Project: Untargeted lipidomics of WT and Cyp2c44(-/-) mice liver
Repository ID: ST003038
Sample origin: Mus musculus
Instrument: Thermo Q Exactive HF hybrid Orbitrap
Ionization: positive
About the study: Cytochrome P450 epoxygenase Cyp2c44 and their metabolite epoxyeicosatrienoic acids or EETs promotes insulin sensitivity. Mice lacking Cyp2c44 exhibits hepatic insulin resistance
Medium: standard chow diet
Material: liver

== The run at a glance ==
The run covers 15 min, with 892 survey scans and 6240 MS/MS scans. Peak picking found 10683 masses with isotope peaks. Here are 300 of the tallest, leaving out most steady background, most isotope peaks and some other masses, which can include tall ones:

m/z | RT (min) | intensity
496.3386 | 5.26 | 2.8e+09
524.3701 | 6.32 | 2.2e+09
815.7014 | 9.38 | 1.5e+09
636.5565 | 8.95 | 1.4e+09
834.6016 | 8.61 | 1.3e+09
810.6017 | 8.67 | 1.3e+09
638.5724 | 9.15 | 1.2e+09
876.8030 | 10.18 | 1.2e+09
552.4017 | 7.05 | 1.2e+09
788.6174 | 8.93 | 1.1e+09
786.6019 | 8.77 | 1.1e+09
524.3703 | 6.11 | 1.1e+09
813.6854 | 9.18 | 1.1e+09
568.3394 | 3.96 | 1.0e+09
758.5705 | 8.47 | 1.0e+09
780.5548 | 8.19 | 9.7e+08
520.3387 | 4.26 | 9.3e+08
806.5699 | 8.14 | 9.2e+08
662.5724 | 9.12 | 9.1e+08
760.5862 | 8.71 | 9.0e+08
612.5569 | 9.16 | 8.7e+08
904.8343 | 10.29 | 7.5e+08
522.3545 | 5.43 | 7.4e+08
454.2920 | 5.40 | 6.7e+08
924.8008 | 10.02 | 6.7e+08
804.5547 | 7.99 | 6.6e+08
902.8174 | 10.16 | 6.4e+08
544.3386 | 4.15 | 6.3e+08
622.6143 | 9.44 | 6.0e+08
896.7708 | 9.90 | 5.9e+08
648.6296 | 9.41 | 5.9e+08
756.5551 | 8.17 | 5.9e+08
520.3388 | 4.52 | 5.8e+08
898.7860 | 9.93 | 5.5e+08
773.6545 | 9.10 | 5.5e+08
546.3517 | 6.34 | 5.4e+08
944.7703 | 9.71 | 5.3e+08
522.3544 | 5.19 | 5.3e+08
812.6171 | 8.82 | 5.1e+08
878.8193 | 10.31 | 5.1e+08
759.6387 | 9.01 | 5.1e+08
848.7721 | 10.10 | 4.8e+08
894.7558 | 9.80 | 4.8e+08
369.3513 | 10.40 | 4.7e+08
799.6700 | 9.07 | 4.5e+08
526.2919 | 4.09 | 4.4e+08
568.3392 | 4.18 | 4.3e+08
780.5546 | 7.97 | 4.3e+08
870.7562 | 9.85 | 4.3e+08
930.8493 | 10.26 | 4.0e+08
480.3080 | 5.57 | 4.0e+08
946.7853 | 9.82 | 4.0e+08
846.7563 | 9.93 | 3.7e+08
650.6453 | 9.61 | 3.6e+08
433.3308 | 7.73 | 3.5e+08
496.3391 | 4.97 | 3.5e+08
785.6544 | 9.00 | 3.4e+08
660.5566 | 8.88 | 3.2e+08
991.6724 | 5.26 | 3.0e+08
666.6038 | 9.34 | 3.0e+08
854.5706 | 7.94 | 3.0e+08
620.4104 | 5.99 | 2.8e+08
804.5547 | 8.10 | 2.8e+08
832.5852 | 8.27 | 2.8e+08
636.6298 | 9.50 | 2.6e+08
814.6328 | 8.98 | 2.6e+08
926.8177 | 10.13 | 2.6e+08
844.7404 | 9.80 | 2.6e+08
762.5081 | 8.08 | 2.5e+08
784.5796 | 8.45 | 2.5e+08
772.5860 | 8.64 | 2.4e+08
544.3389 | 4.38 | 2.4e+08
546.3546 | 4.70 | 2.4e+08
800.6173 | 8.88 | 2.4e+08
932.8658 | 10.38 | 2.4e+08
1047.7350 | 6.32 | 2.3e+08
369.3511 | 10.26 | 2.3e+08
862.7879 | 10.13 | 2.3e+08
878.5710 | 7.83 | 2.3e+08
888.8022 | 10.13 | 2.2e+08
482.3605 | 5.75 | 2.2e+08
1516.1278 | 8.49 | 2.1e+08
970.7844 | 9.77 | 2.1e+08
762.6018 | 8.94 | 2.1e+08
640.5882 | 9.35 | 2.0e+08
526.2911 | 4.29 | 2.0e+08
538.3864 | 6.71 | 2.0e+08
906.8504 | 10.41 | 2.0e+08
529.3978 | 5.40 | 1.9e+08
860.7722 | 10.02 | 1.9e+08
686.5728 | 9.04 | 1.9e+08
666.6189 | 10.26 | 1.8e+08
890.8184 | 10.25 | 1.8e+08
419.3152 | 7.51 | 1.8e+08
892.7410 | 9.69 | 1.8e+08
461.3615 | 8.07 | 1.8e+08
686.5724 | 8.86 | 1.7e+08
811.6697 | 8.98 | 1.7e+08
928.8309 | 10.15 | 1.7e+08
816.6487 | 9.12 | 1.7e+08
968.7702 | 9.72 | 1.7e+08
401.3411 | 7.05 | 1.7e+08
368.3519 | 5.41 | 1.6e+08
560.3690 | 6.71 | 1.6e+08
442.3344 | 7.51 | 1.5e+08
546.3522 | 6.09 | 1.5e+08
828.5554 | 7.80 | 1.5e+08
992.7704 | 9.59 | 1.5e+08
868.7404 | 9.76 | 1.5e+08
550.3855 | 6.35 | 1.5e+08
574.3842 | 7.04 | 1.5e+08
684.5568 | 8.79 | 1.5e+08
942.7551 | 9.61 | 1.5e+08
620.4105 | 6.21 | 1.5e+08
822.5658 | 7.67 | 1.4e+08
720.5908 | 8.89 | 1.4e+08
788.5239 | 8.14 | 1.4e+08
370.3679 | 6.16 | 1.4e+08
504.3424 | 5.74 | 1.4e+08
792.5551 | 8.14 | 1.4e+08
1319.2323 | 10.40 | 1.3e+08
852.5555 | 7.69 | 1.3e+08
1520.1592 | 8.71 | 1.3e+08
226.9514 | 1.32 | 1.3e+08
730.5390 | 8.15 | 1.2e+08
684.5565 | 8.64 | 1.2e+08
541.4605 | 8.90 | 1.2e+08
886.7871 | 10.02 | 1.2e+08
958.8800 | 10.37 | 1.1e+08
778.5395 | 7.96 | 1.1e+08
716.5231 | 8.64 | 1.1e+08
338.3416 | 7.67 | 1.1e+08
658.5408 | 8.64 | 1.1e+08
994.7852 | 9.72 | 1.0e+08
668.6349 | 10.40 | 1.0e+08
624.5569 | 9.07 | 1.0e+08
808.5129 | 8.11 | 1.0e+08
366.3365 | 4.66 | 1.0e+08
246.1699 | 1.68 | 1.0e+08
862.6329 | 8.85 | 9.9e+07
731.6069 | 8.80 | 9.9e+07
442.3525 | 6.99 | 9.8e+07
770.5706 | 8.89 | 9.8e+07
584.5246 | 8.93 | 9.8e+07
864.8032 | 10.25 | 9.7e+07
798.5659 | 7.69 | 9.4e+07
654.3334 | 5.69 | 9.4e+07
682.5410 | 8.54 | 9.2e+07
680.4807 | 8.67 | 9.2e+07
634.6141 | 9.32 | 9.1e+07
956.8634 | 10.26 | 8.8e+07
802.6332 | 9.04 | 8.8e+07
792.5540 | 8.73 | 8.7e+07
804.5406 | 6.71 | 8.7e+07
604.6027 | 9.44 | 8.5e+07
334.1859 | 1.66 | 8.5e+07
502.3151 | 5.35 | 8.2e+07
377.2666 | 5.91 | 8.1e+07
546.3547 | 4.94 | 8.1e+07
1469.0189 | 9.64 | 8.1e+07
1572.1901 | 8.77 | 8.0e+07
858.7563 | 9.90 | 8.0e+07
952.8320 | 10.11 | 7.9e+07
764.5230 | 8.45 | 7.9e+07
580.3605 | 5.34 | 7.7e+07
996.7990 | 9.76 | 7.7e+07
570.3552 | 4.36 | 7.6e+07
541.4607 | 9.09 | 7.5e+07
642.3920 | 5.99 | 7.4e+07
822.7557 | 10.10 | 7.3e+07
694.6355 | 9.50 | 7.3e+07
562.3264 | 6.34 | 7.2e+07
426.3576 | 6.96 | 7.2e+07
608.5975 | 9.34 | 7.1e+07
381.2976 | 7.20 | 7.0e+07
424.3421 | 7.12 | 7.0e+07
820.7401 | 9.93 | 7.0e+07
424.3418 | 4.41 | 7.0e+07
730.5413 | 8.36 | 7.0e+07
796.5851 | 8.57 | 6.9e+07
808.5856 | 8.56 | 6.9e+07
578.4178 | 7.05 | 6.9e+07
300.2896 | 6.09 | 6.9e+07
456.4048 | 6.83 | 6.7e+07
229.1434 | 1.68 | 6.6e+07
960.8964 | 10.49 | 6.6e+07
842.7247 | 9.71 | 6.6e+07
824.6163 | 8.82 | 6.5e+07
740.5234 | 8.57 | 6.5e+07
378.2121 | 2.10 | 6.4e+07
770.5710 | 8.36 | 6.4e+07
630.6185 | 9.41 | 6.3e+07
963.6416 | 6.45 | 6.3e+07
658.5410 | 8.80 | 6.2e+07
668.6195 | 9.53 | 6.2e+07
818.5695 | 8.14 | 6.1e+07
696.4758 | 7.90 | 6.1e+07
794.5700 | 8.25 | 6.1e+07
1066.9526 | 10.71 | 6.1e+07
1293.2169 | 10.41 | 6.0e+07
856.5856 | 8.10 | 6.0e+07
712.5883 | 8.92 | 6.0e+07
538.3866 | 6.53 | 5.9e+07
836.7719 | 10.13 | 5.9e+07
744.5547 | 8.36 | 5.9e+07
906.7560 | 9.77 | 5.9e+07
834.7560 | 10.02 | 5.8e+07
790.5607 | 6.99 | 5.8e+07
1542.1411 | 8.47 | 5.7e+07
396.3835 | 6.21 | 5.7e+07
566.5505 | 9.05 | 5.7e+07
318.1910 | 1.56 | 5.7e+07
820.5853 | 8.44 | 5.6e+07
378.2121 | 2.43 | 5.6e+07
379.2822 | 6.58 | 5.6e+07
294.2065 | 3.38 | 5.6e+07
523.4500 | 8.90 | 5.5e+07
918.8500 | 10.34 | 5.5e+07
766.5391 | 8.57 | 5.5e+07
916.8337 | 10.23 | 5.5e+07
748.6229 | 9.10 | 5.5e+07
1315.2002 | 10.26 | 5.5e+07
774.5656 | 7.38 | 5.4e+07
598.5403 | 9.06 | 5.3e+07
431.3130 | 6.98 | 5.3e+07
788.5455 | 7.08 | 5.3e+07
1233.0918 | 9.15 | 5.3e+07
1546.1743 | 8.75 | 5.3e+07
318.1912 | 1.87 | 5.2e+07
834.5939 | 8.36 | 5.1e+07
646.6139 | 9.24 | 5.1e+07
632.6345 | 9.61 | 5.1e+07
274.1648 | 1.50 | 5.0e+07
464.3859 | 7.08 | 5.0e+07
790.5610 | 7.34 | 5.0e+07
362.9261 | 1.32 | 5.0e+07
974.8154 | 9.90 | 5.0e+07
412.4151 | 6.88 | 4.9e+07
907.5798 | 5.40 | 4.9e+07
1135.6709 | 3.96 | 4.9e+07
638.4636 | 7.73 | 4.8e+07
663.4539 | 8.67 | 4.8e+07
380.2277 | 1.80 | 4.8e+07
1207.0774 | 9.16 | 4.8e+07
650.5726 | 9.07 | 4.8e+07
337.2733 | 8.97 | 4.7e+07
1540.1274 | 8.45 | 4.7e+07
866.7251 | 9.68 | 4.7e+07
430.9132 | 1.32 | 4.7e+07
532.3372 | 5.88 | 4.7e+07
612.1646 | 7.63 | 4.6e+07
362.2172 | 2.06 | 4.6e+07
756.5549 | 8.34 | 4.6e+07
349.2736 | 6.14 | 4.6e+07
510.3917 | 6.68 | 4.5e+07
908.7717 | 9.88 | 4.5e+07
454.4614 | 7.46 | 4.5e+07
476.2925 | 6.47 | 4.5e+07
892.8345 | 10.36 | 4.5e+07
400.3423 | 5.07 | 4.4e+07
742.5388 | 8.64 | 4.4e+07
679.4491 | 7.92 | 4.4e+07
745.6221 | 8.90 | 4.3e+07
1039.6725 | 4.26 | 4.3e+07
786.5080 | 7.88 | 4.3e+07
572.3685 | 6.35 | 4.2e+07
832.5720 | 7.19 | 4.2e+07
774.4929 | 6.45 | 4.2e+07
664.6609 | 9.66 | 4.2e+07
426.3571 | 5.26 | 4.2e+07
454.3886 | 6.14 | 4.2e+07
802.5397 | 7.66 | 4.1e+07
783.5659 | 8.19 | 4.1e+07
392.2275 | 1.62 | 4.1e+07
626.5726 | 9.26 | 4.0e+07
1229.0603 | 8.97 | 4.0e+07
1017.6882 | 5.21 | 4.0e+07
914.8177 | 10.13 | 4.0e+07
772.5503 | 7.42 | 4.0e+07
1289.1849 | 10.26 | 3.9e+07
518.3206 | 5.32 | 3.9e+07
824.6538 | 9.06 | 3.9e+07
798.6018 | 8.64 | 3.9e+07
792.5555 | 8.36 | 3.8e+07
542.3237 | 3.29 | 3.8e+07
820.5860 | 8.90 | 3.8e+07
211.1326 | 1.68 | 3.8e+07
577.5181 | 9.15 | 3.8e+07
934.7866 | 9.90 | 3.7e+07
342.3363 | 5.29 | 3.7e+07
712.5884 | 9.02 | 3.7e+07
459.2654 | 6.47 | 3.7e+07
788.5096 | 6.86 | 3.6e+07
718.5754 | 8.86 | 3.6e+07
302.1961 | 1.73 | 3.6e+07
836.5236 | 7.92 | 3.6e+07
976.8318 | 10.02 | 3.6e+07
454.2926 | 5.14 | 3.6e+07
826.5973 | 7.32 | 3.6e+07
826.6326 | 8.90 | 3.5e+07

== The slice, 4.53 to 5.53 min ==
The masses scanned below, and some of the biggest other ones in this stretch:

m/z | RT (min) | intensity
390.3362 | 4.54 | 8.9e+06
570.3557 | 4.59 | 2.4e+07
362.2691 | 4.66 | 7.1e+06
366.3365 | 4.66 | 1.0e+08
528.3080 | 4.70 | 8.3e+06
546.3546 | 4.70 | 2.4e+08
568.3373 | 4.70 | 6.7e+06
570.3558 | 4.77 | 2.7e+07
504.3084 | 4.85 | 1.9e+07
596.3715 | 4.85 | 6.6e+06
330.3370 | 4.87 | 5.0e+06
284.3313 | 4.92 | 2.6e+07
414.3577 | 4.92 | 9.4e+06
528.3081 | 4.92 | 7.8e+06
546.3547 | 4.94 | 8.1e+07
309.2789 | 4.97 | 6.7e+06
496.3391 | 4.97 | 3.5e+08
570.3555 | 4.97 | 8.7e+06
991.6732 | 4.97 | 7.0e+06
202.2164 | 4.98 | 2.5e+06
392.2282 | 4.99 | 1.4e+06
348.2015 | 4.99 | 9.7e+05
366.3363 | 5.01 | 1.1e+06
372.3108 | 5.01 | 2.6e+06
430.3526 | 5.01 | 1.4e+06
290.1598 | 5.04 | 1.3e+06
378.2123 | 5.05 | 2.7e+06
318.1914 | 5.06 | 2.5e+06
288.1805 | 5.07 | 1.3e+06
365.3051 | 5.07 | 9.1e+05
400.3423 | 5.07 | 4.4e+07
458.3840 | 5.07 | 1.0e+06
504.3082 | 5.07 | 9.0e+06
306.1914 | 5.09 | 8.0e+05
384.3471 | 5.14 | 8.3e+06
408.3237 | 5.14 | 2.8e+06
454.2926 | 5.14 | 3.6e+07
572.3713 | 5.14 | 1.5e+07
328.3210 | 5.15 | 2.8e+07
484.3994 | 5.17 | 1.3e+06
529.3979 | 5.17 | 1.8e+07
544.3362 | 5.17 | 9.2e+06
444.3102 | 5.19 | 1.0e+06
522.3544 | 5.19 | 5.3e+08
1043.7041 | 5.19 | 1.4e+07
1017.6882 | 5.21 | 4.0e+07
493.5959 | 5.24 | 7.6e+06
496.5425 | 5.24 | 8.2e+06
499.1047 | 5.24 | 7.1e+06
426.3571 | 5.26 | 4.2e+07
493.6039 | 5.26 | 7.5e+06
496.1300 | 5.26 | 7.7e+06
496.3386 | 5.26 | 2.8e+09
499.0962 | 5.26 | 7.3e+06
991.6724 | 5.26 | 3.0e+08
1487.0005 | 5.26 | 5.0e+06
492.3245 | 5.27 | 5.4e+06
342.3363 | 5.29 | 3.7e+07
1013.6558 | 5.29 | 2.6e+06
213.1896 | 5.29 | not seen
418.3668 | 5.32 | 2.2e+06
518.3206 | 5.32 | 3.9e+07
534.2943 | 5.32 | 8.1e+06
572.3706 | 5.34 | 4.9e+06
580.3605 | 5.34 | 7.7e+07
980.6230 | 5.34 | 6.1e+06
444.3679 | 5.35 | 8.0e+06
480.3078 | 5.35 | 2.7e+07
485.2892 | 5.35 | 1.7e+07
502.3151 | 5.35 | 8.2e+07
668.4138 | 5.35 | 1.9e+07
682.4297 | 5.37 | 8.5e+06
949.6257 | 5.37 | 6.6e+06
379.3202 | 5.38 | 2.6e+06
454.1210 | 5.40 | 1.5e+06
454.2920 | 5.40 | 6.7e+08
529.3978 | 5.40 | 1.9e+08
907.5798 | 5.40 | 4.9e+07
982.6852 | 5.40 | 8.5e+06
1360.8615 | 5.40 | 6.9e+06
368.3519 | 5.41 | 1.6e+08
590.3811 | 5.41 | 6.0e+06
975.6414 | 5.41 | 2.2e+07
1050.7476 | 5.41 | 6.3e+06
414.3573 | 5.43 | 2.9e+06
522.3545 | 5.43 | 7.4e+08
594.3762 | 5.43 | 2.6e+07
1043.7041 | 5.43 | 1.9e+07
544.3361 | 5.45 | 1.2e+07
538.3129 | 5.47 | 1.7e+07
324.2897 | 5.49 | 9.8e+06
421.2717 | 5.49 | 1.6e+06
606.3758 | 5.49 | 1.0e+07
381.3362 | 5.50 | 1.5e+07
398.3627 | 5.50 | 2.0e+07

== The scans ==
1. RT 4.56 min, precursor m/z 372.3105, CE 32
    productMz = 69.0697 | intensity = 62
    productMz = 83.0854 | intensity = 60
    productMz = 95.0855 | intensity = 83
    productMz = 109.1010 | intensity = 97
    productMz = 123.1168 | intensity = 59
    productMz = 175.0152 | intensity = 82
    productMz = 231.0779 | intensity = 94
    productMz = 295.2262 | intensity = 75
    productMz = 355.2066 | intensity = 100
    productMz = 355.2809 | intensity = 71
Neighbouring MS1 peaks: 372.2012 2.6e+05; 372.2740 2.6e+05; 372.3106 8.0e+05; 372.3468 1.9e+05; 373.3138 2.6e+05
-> C21H42NO4+; most likely C21H38O4 as [M+NH4]+. No structure assigned. The spectrum may be mixed.

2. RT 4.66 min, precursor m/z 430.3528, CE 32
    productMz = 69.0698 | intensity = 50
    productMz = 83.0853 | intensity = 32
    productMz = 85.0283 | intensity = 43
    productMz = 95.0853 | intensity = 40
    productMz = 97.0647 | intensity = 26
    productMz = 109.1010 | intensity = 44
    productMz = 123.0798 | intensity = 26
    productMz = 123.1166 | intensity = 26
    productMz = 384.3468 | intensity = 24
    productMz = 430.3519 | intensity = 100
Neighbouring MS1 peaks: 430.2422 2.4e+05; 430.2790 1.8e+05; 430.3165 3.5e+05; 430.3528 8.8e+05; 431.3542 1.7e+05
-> The ion is C24H48NO5+.

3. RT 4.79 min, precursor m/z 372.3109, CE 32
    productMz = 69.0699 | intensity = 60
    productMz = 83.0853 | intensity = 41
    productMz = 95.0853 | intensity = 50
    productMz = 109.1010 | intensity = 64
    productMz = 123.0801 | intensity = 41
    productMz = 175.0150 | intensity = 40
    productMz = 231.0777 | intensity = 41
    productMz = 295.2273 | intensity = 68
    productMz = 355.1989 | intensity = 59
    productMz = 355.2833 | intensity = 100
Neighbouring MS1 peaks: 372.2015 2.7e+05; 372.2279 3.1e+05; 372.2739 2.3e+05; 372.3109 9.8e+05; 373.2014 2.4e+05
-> The ion is C21H42NO4+.

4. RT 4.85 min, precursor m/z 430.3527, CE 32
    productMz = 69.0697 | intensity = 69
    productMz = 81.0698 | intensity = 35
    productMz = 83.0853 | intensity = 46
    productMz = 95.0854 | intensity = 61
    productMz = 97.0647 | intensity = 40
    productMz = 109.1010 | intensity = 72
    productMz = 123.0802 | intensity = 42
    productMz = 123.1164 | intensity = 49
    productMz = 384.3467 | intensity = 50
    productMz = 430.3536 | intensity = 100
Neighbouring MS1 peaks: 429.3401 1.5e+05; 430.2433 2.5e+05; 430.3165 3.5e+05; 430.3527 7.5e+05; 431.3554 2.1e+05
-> The ion is C24H48NO5+.

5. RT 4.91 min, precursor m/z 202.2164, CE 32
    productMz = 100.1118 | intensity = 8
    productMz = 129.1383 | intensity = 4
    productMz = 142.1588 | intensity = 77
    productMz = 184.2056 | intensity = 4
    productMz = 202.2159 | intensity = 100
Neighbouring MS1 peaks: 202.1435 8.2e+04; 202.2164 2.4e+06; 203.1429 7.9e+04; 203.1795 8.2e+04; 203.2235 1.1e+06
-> C12H28NO+; most likely C12H27NO as [M+H]+. No structure assigned. Class: Organonitrogen compounds.
Structure candidates for C12H27NO [M+H]+, most likely first: 4-(dibutylamino)butan-2-ol, CCCCN(CCCC)CCC(C)O (in silico) 16% | something else 84%

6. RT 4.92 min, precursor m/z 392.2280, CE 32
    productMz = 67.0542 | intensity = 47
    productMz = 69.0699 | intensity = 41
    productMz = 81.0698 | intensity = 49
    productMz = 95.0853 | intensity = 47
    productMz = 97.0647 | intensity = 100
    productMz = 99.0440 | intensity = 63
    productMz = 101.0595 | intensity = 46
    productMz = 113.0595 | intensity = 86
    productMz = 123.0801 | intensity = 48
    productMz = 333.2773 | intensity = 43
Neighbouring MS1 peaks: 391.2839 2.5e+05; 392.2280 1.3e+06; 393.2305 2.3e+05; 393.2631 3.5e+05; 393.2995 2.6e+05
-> C18H34NO8+; most likely C18H30O8 as [M+NH4]+. No structure assigned.

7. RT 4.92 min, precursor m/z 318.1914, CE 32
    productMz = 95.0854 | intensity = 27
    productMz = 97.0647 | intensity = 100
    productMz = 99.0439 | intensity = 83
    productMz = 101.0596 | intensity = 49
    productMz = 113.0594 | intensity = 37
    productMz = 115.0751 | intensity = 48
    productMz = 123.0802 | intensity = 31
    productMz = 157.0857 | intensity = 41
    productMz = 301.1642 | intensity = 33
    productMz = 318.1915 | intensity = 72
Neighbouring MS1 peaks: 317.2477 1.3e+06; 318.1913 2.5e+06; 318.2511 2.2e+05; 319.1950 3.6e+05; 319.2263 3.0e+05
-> The ion is C15H28NO6+.

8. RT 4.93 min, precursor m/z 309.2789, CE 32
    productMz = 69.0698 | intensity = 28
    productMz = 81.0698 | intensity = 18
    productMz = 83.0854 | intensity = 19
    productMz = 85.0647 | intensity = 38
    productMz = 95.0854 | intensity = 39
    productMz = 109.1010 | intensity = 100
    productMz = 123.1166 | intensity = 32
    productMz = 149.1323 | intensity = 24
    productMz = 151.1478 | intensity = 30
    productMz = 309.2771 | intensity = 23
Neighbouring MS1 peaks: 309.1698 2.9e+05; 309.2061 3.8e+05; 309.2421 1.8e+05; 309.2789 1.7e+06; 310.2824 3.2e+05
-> The ion is C20H37O2+.

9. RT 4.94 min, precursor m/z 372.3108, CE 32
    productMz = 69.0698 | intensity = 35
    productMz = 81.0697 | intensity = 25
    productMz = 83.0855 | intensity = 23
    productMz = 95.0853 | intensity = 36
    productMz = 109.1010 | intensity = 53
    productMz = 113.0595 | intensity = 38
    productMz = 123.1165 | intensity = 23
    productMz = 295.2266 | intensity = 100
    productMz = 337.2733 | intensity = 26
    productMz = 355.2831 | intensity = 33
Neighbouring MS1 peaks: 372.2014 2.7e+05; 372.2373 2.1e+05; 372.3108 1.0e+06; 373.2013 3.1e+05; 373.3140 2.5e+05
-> C21H42NO4+; most likely C21H38O4 as [M+NH4]+. No structure assigned.

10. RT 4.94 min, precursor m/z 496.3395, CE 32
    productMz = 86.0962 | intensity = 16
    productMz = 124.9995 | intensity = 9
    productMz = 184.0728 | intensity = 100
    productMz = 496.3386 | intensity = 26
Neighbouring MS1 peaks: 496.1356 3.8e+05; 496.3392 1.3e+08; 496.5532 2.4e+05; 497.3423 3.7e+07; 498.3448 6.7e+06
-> The ion is C24H51NO7P+. Class: Glycerophospholipids.

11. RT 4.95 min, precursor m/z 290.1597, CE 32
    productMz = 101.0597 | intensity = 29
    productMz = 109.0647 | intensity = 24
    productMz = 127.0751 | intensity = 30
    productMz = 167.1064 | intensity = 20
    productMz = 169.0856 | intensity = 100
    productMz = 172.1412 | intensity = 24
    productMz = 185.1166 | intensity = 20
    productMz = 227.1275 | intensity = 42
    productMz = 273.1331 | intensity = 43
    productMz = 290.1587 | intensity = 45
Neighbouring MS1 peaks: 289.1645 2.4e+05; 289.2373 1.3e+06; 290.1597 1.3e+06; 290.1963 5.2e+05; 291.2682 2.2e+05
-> The ion is C13H24NO6+.

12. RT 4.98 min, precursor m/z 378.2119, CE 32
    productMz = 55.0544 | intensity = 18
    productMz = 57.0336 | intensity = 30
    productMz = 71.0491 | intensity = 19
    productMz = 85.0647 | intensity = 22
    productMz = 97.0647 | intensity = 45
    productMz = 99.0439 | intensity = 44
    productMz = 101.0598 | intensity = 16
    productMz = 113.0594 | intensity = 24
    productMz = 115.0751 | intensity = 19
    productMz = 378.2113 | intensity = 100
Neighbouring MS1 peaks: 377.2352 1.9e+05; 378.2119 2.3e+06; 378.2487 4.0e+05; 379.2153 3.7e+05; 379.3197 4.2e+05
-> The ion is C17H32NO8+.
Structure candidates for C17H28O8 [M+NH4]+, most likely first: C(OCC(COCC1CO1)(COCC1CO1)COCC1CO1)C1CO1 12% | something else 88%

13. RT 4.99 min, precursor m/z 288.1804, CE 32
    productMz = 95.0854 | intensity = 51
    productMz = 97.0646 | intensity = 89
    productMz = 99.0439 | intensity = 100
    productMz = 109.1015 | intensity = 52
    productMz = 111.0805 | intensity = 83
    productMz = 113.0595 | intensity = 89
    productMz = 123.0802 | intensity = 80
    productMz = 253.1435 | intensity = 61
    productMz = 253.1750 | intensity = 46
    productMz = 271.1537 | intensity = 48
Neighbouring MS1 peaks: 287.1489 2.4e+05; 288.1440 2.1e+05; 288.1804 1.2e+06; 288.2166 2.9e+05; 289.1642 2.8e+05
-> Ion formula probably C14H26NO5+.

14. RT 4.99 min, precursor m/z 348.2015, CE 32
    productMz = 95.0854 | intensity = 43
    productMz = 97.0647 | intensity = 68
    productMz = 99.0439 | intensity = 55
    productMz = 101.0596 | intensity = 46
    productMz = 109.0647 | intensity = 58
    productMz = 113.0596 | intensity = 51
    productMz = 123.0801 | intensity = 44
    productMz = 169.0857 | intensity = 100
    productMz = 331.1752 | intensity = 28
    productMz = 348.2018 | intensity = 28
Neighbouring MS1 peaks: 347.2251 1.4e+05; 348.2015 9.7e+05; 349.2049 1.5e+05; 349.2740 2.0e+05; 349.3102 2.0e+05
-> C16H30NO7+; most likely C16H26O7 as [M+NH4]+. No structure assigned.

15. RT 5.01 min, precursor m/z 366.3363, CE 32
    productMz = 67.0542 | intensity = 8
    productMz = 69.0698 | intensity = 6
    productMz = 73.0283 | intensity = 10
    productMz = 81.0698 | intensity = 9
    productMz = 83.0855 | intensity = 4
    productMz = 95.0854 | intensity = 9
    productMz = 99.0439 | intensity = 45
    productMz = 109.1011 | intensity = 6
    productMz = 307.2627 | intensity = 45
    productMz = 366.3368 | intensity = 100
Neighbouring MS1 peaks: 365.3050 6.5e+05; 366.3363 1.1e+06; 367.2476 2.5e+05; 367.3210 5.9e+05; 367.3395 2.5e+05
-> The ion is C23H44NO2+.

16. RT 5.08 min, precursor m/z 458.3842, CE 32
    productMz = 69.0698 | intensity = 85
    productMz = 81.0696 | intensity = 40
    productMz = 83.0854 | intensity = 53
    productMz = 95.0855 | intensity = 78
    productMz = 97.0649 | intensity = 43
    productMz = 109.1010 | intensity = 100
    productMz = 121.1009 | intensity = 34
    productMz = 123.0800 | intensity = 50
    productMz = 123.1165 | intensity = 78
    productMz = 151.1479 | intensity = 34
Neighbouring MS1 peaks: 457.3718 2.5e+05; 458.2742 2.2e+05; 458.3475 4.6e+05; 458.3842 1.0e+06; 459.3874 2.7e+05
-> Ion formula probably C26H52NO5+.

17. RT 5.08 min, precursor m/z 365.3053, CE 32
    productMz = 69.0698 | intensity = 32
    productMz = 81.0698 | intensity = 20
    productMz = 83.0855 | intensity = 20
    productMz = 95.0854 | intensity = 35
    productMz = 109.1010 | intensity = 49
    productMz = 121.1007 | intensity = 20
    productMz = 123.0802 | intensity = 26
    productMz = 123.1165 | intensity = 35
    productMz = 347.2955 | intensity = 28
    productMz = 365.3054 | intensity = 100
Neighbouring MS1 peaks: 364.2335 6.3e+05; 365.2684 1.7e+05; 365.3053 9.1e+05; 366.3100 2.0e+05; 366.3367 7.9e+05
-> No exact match. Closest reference: FA 18:2;O ([M+H]+ 297.2424), shifted by +68.0626 (+C5H8). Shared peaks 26, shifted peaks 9. Likely C23H40O3, observed as [M+H]+. The scaffold is a hypothesis.

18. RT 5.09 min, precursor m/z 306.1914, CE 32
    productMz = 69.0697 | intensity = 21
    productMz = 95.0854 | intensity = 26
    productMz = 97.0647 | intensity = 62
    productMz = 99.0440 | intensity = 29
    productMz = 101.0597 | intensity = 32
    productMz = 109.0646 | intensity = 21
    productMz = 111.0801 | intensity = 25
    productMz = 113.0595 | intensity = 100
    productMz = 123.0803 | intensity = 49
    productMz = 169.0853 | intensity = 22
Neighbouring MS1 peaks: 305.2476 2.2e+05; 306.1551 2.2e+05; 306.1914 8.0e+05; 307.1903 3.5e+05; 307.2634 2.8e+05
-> C14H28NO6+; most likely C14H24O6 as [M+NH4]+. No structure assigned.

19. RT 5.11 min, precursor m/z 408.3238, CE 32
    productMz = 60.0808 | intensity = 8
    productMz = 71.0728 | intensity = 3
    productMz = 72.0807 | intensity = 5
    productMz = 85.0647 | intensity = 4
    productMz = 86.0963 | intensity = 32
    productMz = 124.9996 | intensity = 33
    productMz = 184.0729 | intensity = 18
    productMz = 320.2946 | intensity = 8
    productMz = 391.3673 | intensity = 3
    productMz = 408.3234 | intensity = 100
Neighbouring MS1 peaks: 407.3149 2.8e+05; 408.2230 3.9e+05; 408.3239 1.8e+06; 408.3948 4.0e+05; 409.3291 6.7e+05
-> The ion is C21H47NO4P+.

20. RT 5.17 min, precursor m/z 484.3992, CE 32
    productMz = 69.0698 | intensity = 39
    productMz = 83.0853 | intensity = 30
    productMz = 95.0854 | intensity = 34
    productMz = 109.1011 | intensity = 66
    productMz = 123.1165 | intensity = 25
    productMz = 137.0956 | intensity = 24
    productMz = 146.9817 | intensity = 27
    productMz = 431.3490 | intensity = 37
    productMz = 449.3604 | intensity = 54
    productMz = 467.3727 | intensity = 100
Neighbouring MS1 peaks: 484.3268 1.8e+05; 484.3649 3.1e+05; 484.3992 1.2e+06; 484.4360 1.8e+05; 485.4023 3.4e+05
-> C28H54NO5+; most likely C28H50O5 as [M+NH4]+. No structure assigned.

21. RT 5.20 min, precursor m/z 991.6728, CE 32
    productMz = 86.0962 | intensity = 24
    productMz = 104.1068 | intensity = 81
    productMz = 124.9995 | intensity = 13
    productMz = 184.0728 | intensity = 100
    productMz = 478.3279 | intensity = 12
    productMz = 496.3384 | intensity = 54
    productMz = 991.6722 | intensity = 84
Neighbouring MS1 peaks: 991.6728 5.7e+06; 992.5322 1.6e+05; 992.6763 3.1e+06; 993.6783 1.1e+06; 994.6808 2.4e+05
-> The ion is C48H101N2O14P2+. Class: Glycerophospholipids.

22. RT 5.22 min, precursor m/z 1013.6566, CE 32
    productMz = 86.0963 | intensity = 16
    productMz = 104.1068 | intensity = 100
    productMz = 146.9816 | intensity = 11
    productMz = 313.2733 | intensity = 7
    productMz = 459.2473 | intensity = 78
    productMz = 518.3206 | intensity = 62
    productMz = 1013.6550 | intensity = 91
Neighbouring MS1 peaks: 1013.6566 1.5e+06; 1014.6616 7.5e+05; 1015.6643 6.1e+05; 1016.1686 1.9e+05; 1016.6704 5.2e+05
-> The ion is C48H100N2NaO14P2+. Class: Glycerophospholipids.

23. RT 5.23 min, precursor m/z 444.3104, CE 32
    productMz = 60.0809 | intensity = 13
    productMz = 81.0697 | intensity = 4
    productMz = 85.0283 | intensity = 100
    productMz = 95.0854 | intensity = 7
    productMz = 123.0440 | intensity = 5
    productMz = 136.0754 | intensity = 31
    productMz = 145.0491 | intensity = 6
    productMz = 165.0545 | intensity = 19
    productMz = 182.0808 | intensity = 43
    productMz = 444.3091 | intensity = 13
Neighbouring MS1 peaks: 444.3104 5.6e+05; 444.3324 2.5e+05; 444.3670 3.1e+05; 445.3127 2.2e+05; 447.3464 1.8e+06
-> The ion is C27H42NO4+.

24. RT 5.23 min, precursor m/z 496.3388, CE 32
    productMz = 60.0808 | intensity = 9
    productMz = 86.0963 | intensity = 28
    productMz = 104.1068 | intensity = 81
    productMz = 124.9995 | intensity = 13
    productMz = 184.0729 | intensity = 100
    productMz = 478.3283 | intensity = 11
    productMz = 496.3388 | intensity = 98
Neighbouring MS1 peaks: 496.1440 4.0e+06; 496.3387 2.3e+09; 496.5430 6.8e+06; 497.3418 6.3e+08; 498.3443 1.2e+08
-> LPC 16:0, C24H50NO7P, [M+H]+; lysophosphatidylcholine by its class-specific fragments.

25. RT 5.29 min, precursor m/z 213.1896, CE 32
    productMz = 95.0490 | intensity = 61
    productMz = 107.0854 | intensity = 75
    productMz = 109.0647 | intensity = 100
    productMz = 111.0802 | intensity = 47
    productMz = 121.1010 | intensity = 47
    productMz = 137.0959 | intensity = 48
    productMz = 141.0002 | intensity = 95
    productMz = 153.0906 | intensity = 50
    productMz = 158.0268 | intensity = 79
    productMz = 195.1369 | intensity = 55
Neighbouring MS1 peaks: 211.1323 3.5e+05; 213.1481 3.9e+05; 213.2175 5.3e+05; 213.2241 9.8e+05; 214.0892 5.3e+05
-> Formula: undetermined. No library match.

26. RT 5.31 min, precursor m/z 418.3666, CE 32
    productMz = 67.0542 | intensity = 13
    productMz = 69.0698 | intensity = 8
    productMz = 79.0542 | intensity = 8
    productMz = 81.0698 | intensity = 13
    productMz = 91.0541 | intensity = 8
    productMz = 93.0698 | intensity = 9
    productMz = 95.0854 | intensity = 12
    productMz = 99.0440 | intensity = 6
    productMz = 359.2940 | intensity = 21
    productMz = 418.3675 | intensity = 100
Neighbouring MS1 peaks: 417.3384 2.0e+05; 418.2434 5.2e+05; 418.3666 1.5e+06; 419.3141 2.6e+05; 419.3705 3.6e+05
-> The ion is C27H48NO2+. Class: Organonitrogen compounds.

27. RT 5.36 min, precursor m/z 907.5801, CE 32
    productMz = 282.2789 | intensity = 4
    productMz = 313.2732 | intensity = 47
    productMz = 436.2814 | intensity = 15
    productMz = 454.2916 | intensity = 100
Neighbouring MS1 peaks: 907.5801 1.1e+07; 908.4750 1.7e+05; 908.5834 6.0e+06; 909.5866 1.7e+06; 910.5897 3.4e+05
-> The ion is C42H89N2O14P2+. Class: Glycerophospholipids.

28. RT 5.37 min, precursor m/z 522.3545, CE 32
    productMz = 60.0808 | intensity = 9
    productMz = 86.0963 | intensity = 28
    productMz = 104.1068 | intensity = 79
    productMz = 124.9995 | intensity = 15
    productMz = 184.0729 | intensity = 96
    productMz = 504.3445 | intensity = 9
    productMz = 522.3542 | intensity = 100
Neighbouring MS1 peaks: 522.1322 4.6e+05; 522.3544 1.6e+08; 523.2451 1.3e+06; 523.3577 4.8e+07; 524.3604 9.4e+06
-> [M+H]+ of LPC 18:1, C26H52NO7P (rule-based lipid annotation).

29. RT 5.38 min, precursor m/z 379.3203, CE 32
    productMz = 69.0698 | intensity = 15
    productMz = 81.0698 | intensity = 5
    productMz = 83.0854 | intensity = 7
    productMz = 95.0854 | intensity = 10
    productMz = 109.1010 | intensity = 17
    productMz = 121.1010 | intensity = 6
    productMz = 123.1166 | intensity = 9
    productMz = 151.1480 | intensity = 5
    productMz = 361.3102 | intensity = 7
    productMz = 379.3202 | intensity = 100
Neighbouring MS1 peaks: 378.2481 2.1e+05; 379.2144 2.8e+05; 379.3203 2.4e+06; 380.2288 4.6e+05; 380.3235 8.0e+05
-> Ion formula probably C24H43O3+.

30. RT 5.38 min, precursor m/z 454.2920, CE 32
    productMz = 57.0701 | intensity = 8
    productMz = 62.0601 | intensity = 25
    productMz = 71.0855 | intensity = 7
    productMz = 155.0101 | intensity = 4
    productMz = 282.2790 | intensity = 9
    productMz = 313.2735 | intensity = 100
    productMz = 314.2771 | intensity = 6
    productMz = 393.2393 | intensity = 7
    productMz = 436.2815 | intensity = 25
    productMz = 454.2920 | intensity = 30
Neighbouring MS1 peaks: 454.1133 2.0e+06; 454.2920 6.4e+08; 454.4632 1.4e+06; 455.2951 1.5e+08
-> LPE 16:0, C21H44NO7P, [M+H]+; lysophosphatidylethanolamine by its class-specific fragments. Branching and the place of the chain on the backbone are not determined.

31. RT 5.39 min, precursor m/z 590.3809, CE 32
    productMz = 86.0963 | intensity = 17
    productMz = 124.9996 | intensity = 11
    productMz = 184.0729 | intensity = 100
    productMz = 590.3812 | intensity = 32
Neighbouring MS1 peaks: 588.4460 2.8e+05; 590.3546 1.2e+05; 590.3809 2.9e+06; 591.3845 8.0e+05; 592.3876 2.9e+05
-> Lipid PC 22:2 (C30H56NO8P, [M+H]+); chains and positions are not fixed.

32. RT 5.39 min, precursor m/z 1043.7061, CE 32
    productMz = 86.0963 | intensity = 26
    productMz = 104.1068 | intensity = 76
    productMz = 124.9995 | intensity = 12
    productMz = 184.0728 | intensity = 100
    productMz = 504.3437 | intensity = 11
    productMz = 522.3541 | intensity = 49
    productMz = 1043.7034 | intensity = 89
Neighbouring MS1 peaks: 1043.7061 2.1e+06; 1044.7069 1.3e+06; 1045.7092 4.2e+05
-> Elutes with scan 28, and together they fit one molecule, C26H52NO7P, as [M+H]+ there and [2M+H]+ here. The ion is then C52H105N2O14P2+.

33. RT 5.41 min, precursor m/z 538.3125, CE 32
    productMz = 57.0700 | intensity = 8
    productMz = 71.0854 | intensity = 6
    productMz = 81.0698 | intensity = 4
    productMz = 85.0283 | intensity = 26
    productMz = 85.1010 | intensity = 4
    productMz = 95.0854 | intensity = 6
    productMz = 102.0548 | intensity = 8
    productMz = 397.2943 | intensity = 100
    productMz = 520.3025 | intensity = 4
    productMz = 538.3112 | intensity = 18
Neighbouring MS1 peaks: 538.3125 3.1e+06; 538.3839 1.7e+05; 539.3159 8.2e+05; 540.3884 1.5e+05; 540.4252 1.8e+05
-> The ion is C25H49NO9P+. Class: Glycerophospholipids.

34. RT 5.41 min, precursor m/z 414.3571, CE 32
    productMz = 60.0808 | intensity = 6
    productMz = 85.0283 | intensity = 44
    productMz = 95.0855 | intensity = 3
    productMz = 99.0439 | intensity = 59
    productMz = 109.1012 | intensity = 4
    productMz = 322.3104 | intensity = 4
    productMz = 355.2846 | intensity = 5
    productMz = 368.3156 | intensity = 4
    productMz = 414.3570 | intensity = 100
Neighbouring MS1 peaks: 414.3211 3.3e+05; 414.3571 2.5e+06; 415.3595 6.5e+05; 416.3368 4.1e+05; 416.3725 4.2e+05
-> Fragments are those of a acylcarnitine. Mass fits CAR 17:0, C24H47NO4, as [M+H]+.

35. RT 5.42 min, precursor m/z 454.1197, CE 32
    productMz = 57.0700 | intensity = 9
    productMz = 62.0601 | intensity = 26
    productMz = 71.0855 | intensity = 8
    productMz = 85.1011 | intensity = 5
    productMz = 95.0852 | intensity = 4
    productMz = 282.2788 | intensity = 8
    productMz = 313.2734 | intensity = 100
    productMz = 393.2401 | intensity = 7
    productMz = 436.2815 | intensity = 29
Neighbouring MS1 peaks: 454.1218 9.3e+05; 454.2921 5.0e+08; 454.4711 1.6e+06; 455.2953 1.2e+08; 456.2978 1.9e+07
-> Fragments with one fitting formula: 71.0855 C5H11+, 62.0601 C2H8NO+, 57.0700 C4H9+. Formula: undetermined. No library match. The spectrum may be mixed.

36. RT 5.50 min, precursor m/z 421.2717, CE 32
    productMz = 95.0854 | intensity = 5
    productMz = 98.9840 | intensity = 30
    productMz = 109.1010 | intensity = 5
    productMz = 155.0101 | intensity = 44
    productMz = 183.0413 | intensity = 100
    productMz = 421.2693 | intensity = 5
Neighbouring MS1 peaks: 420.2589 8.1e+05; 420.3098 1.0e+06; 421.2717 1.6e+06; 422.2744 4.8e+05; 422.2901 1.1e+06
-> Ion formula probably C21H42O6P+.

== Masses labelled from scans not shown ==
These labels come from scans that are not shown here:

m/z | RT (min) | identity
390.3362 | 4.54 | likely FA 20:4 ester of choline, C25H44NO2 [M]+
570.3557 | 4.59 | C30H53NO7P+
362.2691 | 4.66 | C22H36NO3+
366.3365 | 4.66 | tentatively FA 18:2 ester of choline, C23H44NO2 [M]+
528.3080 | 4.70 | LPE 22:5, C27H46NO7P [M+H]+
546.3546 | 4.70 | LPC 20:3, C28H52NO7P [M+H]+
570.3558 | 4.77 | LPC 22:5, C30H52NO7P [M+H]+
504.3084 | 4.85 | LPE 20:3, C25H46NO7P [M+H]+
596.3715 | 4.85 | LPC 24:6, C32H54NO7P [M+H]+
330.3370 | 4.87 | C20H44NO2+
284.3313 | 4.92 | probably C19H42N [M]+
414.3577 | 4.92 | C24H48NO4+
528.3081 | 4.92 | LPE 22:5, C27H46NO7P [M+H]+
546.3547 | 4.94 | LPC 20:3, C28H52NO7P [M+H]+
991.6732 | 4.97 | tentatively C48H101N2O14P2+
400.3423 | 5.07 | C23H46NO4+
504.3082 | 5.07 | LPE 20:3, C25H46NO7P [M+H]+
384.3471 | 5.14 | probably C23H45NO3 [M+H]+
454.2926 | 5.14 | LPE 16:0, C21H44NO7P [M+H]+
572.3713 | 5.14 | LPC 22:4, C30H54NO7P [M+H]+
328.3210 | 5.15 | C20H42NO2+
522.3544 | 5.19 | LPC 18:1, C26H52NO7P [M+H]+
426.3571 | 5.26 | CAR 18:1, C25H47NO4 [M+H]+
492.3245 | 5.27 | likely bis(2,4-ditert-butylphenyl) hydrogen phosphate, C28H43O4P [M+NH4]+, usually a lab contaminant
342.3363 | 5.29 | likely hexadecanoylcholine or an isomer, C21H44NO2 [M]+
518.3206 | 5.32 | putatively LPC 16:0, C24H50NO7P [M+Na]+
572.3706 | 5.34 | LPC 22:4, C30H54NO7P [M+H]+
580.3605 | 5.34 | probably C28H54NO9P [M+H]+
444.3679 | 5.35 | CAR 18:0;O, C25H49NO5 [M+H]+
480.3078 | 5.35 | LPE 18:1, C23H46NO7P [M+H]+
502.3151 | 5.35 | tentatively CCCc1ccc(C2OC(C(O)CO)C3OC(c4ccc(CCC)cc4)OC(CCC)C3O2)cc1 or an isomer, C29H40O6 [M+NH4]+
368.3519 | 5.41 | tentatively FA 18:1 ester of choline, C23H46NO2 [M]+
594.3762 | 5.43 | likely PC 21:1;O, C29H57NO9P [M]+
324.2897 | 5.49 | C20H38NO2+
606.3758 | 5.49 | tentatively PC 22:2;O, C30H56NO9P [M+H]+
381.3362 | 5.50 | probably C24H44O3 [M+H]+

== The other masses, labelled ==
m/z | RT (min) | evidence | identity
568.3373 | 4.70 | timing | probably [M+Na]+ of the molecule that gives 546.3546 (LPC 20:3)
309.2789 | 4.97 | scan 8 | C20H37O2+
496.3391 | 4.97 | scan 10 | C24H51NO7P+
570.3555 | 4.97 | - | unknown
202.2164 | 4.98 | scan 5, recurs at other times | probably C12H27NO [M+H]+ (perhaps background, or a peak's tail)
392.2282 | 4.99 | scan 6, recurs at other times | probably C18H30O8 [M+NH4]+ (perhaps background, or a peak's tail)
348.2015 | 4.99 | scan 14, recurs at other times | probably C16H26O7 [M+NH4]+ (perhaps background, or a peak's tail)
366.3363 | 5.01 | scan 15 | C23H44NO2+
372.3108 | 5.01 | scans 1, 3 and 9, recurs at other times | probably C21H38O4 [M+NH4]+ (the spectrum may be mixed) (perhaps background, or a peak's tail)
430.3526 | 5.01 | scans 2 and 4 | C24H48NO5+
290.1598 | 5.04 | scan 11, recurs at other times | C13H24NO6+ (perhaps background, or a peak's tail)
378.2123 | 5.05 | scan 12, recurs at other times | C17H32NO8+ (perhaps background, or a peak's tail)
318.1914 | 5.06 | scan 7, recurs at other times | C15H28NO6+ (perhaps background, or a peak's tail)
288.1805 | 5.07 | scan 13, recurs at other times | tentatively C14H26NO5+ (perhaps background, or a peak's tail)
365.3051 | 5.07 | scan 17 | probably C23H40O3 [M+H]+
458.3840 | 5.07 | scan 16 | tentatively C26H52NO5+
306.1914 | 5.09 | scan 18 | probably C14H24O6 [M+NH4]+
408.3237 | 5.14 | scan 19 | C21H47NO4P+
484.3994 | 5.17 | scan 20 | probably C28H50O5 [M+NH4]+
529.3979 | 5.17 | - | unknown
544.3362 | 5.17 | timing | probably [M+Na]+ of the molecule that gives 522.3544 (LPC 18:1)
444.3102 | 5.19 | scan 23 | C27H42NO4+
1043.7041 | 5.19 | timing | probably [2M+H]+ of the molecule that gives 522.3544 (LPC 18:1)
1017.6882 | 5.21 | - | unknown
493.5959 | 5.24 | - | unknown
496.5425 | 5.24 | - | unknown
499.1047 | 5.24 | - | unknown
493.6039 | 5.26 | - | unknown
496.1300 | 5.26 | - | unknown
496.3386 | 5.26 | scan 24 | LPC 16:0, C24H50NO7P [M+H]+
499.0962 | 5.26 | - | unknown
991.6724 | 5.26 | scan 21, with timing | probably [2M+H]+ of the molecule that gives 496.3386 (LPC 16:0)
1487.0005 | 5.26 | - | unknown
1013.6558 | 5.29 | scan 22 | C48H100N2NaO14P2+
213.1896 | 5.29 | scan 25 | unknown
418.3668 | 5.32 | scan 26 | C27H48NO2+
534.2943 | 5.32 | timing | probably [M+K]+ of the molecule that gives 518.3206 (putatively LPC 16:0)
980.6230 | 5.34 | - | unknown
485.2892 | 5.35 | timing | probably [M+H]+ of the molecule that gives 502.3151 (C29H40O6)
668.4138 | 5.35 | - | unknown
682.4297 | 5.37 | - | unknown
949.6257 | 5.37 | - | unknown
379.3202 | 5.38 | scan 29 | tentatively C24H43O3+
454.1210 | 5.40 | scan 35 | unknown
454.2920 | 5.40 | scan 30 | LPE 16:0, C21H44NO7P [M+H]+
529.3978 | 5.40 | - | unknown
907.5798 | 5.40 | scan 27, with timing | probably [2M+H]+ of the molecule that gives 454.2920 (LPE 16:0)
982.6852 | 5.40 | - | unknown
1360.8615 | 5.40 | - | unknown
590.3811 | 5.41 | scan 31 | PC 22:2, C30H56NO8P [M+H]+
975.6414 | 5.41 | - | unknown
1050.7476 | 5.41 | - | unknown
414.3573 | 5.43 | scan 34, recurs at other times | CAR 17:0, C24H47NO4 [M+H]+ (perhaps background, or a peak's tail)
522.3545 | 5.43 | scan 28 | LPC 18:1, C26H52NO7P [M+H]+
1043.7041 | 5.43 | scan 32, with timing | probably [2M+H]+ of the molecule that gives 522.3545 (LPC 18:1)
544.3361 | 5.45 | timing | probably [M+Na]+ of the molecule that gives 522.3545 (LPC 18:1)
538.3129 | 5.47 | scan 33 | C25H49NO9P+
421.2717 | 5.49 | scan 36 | tentatively C21H42O6P+
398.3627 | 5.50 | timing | probably [M+NH4]+ of the molecule that gives 381.3362 (C24H44O3)

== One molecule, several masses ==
- At 4.70 min, 2 masses probably come from one molecule, LPC 20:3 (C28H52NO7P): 546.3546 [M+H]+ and 568.3373 [M+Na]+.
- At 5.19 min, 3 masses probably come from one molecule, LPC 18:1 (C26H52NO7P): 522.3544 [M+H]+, 544.3362 [M+Na]+ and 1043.7041 [2M+H]+.
- At 5.26 min, 2 masses probably come from one molecule, LPC 16:0 (C24H50NO7P): 496.3386 [M+H]+ and 991.6724 [2M+H]+.
- At 5.32 min, 2 masses probably come from one molecule, putatively LPC 16:0 (C24H50NO7P): 518.3206 [M+Na]+ and 534.2943 [M+K]+.
- At 5.35 min, 2 masses probably come from one molecule, tentatively CCCc1ccc(C2OC(C(O)CO)C3OC(c4ccc(CCC)cc4)OC(CCC)C3O2)cc1 or an isomer (C29H40O6): 502.3151 [M+NH4]+ and 485.2892 [M+H]+.
- At 5.40 min, 2 masses probably come from one molecule, LPE 16:0 (C21H44NO7P): 454.2920 [M+H]+ and 907.5798 [2M+H]+.
- At 5.43 min, 3 masses probably come from one molecule, LPC 18:1 (C26H52NO7P): 522.3545 [M+H]+, 544.3361 [M+Na]+ and 1043.7041 [2M+H]+.
- At 5.50 min, 2 masses probably come from one molecule, C24H44O3: 381.3362 [M+H]+ and 398.3627 [M+NH4]+.